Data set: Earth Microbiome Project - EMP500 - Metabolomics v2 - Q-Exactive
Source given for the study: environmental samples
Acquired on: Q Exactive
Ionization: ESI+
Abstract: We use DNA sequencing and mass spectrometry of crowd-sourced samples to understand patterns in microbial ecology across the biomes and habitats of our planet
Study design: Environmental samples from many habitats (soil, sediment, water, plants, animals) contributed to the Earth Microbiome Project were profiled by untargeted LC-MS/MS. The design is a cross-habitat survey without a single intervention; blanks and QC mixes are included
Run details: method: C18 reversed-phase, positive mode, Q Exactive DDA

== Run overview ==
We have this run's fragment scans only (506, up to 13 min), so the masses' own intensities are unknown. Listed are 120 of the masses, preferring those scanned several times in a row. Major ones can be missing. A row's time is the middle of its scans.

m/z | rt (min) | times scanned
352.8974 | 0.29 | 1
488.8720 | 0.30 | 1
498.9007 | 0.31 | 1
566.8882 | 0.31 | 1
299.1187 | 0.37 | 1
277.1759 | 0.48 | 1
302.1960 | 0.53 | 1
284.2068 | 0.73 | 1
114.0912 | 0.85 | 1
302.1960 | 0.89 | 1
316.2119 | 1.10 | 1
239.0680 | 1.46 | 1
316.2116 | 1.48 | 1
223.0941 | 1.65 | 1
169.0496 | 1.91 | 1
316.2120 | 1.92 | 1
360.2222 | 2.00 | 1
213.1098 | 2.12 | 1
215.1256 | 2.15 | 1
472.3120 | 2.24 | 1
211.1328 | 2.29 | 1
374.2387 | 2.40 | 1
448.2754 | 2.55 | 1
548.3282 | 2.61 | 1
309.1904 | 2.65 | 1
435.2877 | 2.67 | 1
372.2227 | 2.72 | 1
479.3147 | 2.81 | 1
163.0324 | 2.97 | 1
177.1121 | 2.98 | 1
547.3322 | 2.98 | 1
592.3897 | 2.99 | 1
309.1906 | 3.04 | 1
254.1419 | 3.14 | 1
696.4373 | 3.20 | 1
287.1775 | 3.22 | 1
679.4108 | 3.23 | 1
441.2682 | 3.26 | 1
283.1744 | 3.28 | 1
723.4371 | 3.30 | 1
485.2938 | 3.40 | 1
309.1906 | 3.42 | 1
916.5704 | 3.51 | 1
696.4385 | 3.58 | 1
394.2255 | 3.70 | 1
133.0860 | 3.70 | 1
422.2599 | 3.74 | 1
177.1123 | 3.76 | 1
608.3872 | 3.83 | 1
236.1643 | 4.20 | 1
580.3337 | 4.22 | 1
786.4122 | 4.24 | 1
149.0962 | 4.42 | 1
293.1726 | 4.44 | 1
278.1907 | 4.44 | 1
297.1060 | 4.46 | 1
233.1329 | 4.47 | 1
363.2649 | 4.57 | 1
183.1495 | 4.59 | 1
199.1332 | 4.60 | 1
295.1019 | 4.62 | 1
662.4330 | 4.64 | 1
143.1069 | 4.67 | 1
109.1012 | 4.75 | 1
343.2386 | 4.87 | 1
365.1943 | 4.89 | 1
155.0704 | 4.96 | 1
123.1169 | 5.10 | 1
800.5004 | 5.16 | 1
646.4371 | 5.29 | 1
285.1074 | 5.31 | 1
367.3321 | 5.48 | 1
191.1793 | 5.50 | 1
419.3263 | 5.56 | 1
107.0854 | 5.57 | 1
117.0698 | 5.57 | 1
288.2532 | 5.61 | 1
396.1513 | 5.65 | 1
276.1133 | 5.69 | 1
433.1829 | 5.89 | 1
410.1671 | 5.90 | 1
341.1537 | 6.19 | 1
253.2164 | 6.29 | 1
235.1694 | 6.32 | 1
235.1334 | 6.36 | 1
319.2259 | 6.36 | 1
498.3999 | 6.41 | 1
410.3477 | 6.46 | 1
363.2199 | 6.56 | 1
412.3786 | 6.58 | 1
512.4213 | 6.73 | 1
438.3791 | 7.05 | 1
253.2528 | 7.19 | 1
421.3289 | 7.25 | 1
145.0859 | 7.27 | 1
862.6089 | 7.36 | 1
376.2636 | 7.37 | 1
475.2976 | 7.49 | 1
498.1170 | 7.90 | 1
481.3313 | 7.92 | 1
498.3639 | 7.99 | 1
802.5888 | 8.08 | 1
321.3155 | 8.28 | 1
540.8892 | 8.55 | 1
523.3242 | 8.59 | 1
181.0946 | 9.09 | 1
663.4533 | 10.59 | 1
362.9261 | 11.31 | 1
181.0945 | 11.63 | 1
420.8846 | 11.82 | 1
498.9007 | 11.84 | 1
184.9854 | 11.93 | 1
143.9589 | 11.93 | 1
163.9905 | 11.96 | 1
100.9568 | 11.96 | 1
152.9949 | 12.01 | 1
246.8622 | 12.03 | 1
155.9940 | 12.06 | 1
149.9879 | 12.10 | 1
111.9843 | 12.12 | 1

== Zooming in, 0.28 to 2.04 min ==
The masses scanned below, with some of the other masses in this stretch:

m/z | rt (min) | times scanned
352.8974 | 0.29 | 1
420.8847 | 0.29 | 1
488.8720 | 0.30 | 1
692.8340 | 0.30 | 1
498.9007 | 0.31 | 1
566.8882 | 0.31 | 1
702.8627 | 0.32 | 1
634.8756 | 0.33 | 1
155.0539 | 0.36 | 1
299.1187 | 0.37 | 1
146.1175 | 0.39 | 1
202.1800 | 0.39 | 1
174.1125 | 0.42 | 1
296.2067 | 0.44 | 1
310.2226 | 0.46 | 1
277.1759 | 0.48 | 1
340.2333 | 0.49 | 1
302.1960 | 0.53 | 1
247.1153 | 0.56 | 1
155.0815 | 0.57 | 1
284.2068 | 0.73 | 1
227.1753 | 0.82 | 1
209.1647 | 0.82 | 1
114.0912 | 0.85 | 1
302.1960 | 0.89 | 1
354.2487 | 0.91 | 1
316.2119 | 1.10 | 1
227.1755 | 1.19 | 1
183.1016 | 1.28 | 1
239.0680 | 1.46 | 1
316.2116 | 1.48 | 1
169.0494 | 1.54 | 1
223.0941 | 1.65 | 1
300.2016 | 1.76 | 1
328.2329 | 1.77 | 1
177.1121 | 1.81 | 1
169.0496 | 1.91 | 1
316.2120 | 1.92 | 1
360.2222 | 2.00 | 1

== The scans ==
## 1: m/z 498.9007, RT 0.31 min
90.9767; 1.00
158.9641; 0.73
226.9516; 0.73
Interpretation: Reads as salt cluster ion.

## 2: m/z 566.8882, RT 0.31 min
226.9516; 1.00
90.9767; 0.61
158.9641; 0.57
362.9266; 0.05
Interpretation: Reads as salt cluster ion.

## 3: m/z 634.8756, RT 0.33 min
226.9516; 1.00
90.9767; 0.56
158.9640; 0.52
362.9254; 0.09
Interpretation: Reads as salt cluster ion.

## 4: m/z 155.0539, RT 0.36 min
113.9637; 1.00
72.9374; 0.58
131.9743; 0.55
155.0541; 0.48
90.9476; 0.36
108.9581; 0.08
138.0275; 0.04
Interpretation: Reads as inorganic or metal-containing ion.

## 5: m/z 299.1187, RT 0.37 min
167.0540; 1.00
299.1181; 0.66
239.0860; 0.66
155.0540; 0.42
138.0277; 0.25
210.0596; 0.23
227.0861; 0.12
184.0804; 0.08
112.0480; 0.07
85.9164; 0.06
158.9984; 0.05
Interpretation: C7H16N8NaO4+; most likely C7H16N8O4 as [M+Na]+. No structure assigned.
Candidates for C7H16N8O4 [M+Na]+, with the chance of each: Trimethylenetetraurea, NC(=O)NCNC(=O)NCNC(=O)NCNC(N)=O, p=0.49; something else, p=0.51
Peaks: 138.0277 C3H5N3NaO2+; 167.0540 C4H8N4NaO2+; 210.0596 C5H9N5NaO3+ (C2H7N3O lost); 239.0860 C6H12N6NaO3+ (CH4N2O lost); 299.1181 precursor

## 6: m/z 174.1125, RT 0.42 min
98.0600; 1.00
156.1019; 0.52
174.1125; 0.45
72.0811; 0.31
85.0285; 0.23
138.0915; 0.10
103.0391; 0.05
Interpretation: C8H16NO3+; most likely C8H15NO3 as [M+H]+. No structure assigned.
Peaks: 72.0811 C4H10N+; 85.0285 C4H5O2+ (C4H11NO lost); 98.0600 C5H8NO+ (C3H8O2 lost); 103.0391 C4H7O3+ (C4H9N lost); 138.0915 C8H12NO+ (2 H2O lost); 156.1019 C8H14NO2+ (H2O lost); 174.1125 precursor

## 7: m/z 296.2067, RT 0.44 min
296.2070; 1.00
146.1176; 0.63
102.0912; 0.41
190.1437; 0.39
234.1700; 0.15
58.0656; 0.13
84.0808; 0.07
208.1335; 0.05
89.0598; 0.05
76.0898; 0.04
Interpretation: C13H30NO6+; most likely C13H29NO6 as [M+H]+. No structure assigned. Class: Organooxygen compounds.
Candidates for C13H29NO6 [M+H]+, with the chance of each: CN(CCOCCO)CCOCCOCCOCCO, p=0.40; CN(CCO)CCOCCOCCOCCOCCO, p=0.04; something else, p=0.56
Peaks: 58.0656 C3H8N+; 84.0808 C5H10N+; 89.0598 C4H9O2+; 102.0912 C5H12NO+; 146.1176 C7H16NO2+; 190.1437 C9H20NO3+; 208.1335 C12H18NO2+; 234.1700 C11H24NO4+ (C2H6O2 lost); 296.2070 precursor

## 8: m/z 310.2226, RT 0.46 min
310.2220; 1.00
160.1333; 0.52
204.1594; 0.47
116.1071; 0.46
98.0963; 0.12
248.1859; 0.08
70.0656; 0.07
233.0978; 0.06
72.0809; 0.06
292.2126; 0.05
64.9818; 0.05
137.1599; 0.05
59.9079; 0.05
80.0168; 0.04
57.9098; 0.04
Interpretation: Ion formula probably C14H32NO6+.
Candidates for C14H31NO6 [M+H]+, with the chance of each: COCCOCCOCCNCCOCCOCCOC, p=0.16; something else, p=0.84
Peaks: 70.0656 C4H8N+; 72.0809 C4H10N+; 98.0963 C6H12N+; 116.1071 C6H14NO+; 160.1333 C8H18NO2+; 204.1594 C10H22NO3+; 248.1859 C12H26NO4+ (C2H6O2 lost); 292.2126 C14H30NO5+ (H2O lost); 310.2220 precursor

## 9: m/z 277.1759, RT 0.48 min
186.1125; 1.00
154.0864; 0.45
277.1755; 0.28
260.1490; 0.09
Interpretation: Ion formula probably C12H25N2O5+. Another ion of the same compound would help confirm this.
Peaks: 186.1125 C9H16NO3+ (C3H9NO2 lost); 260.1490 C12H22NO5+ (NH3 lost); 277.1755 precursor

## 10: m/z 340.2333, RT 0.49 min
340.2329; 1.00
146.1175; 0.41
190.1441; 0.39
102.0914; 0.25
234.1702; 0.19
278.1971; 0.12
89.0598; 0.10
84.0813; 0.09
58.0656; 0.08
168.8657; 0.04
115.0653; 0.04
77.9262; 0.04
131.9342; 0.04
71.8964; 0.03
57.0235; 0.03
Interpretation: Ion formula probably C15H34NO7+.
Peaks: 58.0656 C3H8N+; 84.0813 C5H10N+; 89.0598 C4H9O2+; 102.0914 C5H12NO+; 146.1175 C7H16NO2+; 190.1441 C9H20NO3+; 234.1702 C11H24NO4+; 278.1971 C13H28NO5+ (C2H6O2 lost); 340.2329 precursor

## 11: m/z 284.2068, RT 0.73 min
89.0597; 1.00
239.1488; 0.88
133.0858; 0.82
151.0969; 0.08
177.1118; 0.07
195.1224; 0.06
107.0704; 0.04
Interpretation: Tentatively 3,6,9,12,15-Pentaoxaheptadecan-1-ol, CCOCCOCCOCCOCCOCCO (C12H26O6, [M+NH4]+). Class: Organooxygen compounds.
Candidates for C12H26O6 [M+NH4]+, with the chance of each: 3,6,9,12,15-Pentaoxaheptadecan-1-ol, CCOCCOCCOCCOCCOCCO, p=0.55; something else, p=0.45
Peaks: 89.0597 C4H9O2+; 107.0704 C4H11O3+; 133.0858 C6H13O3+; 151.0969 C6H15O4+; 195.1224 C8H19O5+ (C4H11NO lost); 239.1488 C10H23O6+ (C2H7N lost)

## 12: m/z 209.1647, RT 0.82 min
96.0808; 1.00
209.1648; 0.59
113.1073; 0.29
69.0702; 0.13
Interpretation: Composition C12H21N2O+; not identified further.
Peaks: 69.0702 C5H9+; 96.0808 C6H10N+; 113.1073 C6H13N2+ (C6H8O lost); 209.1648 precursor

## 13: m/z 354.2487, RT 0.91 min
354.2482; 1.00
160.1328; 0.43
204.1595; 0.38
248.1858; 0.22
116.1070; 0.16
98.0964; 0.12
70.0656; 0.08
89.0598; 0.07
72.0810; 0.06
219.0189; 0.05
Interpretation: Ion formula probably C16H36NO7+.
Peaks: 70.0656 C4H8N+; 72.0810 C4H10N+; 89.0598 C4H9O2+; 98.0964 C6H12N+; 116.1070 C6H14NO+; 160.1328 C8H18NO2+; 204.1595 C10H22NO3+; 248.1858 C12H26NO4+; 354.2482 precursor

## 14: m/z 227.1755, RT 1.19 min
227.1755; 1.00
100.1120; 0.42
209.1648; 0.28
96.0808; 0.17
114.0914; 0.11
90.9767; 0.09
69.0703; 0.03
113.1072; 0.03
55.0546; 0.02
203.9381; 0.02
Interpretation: Composition C12H23N2O2+; not identified further.
Peaks: 55.0546 C4H7+; 69.0703 C5H9+; 96.0808 C6H10N+; 100.1120 C6H14N+; 113.1072 C6H13N2+; 114.0914 C6H12NO+; 209.1648 C12H21N2O+ (H2O lost); 227.1755 precursor

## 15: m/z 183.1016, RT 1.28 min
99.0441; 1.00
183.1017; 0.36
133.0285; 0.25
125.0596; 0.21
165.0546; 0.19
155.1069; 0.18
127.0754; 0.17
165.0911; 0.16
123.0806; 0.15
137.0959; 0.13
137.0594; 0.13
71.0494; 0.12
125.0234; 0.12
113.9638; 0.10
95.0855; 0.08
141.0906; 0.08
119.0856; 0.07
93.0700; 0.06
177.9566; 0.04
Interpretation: C10H15O3+; most likely C10H14O3 as [M+H]+. No structure assigned.
Peaks: 71.0494 C4H7O+; 93.0700 C7H9+ (C3H6O3 lost); 95.0855 C7H11+ (C3H4O3 lost); 99.0441 C5H7O2+ (C5H8O lost); 119.0856 C9H11+ (CH2O2 + H2O lost); 123.0806 C8H11O+ (C2H4O2 lost); 125.0234 C6H5O3+ (C4H10 lost); 125.0596 C7H9O2+ (C3H6O lost); 127.0754 C7H11O2+ (C3H4O lost); 137.0594 C8H9O2+ (C2H6O lost); 137.0959 C9H13O+ (CH2O2 lost); 141.0906 C8H13O2+ (C2H2O lost); 155.1069 C9H15O2+ (CO lost); 165.0911 C10H13O2+ (H2O lost); 183.1017 precursor

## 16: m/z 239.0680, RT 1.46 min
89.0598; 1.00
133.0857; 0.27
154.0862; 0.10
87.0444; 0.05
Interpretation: Ranked ion formulas (unconfirmed): C8H16O6P+ 0.58. Top candidate: [M+H]+ of C8H15O6P. If C8H16O6P+: assigned ions: 133.0857 C6H13O3+, 89.0598 C4H9O2+, 87.0444 C4H7O2+. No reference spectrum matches.

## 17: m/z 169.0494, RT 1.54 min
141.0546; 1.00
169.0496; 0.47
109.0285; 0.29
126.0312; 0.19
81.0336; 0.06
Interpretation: C8H9O4+; most likely C8H8O4 as [M+H]+. No structure assigned.
Peaks: 81.0336 C5H5O+ (C3H4O3 lost); 109.0285 C6H5O2+ (C2H4O2 lost); 126.0312 C6H6O3+•; 141.0546 C7H9O3+ (CO lost); 169.0496 precursor

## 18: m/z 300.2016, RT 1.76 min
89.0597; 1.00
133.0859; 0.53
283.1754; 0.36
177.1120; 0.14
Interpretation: [M+NH4]+ of C12H26O7: Hexaethylene glycol, OCCOCCOCCOCCOCCOCCO. Class: Organooxygen compounds.
Candidates for C12H26O7 [M+NH4]+, with the chance of each: Hexaethylene glycol, OCCOCCOCCOCCOCCOCCO, p=0.95; something else, p=0.05
Peaks: 89.0597 C4H9O2+; 133.0859 C6H13O3+; 283.1754 C12H27O7+ (NH3 lost)

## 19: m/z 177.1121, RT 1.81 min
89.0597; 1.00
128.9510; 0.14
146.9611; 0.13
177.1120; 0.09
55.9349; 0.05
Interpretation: Composition C8H17O4+; not identified further.
Peaks: 89.0597 C4H9O2+ (C4H8O2 lost); 177.1120 precursor

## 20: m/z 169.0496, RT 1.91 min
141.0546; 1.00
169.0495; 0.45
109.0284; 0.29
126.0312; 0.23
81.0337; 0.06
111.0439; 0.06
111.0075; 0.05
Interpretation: C8H9O4+; most likely C8H8O4 as [M+H]+. No structure assigned.
Peaks: 81.0337 C5H5O+ (C3H4O3 lost); 109.0284 C6H5O2+ (C2H4O2 lost); 111.0075 C5H3O3+ (C3H6O lost); 111.0439 C6H7O2+ (C2H2O2 lost); 126.0312 C6H6O3+•; 141.0546 C7H9O3+ (CO lost); 169.0495 precursor

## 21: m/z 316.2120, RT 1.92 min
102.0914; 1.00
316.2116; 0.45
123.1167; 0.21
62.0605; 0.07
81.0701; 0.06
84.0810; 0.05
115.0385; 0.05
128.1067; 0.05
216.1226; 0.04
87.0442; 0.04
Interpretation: C16H30NO5+; most likely C16H29NO5 as [M+H]+. No structure assigned. Class: Fatty Acyls.
Candidates for C16H29NO5 [M+H]+, with the chance of each: COC(=O)CCC(=O)OCCN1C(C)(C)CC(O)CC1(C)C, p=0.11; CC1(C)CC(OC(=O)CCCC(=O)O)CC(C)(C)N1CCO (in silico), p=0.03; COC(=O)CCC(=O)OC1CC(C)(C)N(CCO)C(C)(C)C1 (in silico), p=0.03; something else, p=0.83
Peaks: 62.0605 C2H8NO+; 81.0701 C6H9+; 84.0810 C5H10N+; 87.0442 C4H7O2+; 102.0914 C5H12NO+; 115.0385 C5H7O3+; 123.1167 C9H15+; 128.1067 C7H14NO+; 216.1226 C10H18NO4+; 316.2116 precursor

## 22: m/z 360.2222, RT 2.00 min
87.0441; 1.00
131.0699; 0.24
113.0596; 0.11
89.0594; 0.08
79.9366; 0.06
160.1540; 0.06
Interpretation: Ion formula probably C14H34NO9+. Another ion of the same compound would help confirm this.
Peaks: 87.0441 C4H7O2+; 89.0594 C4H9O2+; 113.0596 C6H9O2+; 131.0699 C6H11O3+

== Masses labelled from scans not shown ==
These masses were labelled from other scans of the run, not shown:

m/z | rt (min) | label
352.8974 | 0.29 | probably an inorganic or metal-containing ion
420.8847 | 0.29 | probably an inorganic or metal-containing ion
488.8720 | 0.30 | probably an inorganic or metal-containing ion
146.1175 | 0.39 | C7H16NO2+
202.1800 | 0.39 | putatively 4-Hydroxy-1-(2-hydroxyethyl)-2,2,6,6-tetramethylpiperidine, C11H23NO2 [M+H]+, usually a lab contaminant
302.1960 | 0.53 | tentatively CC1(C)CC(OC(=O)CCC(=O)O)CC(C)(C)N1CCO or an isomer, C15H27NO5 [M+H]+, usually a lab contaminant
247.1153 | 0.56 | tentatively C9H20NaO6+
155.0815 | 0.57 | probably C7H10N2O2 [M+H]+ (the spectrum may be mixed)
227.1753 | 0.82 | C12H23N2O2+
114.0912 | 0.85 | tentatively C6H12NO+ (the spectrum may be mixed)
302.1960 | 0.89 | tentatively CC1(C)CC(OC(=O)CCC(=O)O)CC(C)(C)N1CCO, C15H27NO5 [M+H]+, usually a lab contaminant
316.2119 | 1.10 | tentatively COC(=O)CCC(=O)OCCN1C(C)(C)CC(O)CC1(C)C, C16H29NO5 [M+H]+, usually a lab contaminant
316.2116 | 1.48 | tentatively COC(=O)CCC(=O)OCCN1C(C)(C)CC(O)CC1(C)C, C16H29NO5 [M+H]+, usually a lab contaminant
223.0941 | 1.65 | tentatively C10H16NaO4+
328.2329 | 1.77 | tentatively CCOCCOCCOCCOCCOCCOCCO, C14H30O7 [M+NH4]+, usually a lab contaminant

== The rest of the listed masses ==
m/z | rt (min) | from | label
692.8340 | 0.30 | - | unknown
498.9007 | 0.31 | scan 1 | probably a salt cluster ion
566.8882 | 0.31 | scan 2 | probably a salt cluster ion
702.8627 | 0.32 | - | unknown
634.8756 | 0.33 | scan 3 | probably a salt cluster ion
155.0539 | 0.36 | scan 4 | probably an inorganic or metal-containing ion
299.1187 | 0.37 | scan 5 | probably C7H16N8O4 [M+Na]+
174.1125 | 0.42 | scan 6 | probably C8H15NO3 [M+H]+
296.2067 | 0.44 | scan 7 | probably C13H29NO6 [M+H]+
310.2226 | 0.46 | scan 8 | tentatively C14H32NO6+
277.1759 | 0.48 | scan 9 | tentatively C12H25N2O5+
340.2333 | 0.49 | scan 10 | tentatively C15H34NO7+
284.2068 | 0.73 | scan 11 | tentatively 3,6,9,12,15-Pentaoxaheptadecan-1-ol, C12H26O6 [M+NH4]+, usually a lab contaminant
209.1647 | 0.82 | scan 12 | C12H21N2O+
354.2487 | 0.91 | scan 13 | tentatively C16H36NO7+
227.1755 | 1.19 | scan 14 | C12H23N2O2+
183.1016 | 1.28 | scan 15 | probably C10H14O3 [M+H]+
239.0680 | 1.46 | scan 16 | unknown
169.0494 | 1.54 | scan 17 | probably C8H8O4 [M+H]+
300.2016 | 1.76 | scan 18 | Hexaethylene glycol, C12H26O7 [M+NH4]+, usually a lab contaminant
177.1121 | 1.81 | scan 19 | C8H17O4+
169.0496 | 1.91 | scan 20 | probably C8H8O4 [M+H]+
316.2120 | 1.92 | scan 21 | probably C16H29NO5 [M+H]+
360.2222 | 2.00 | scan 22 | tentatively C14H34NO9+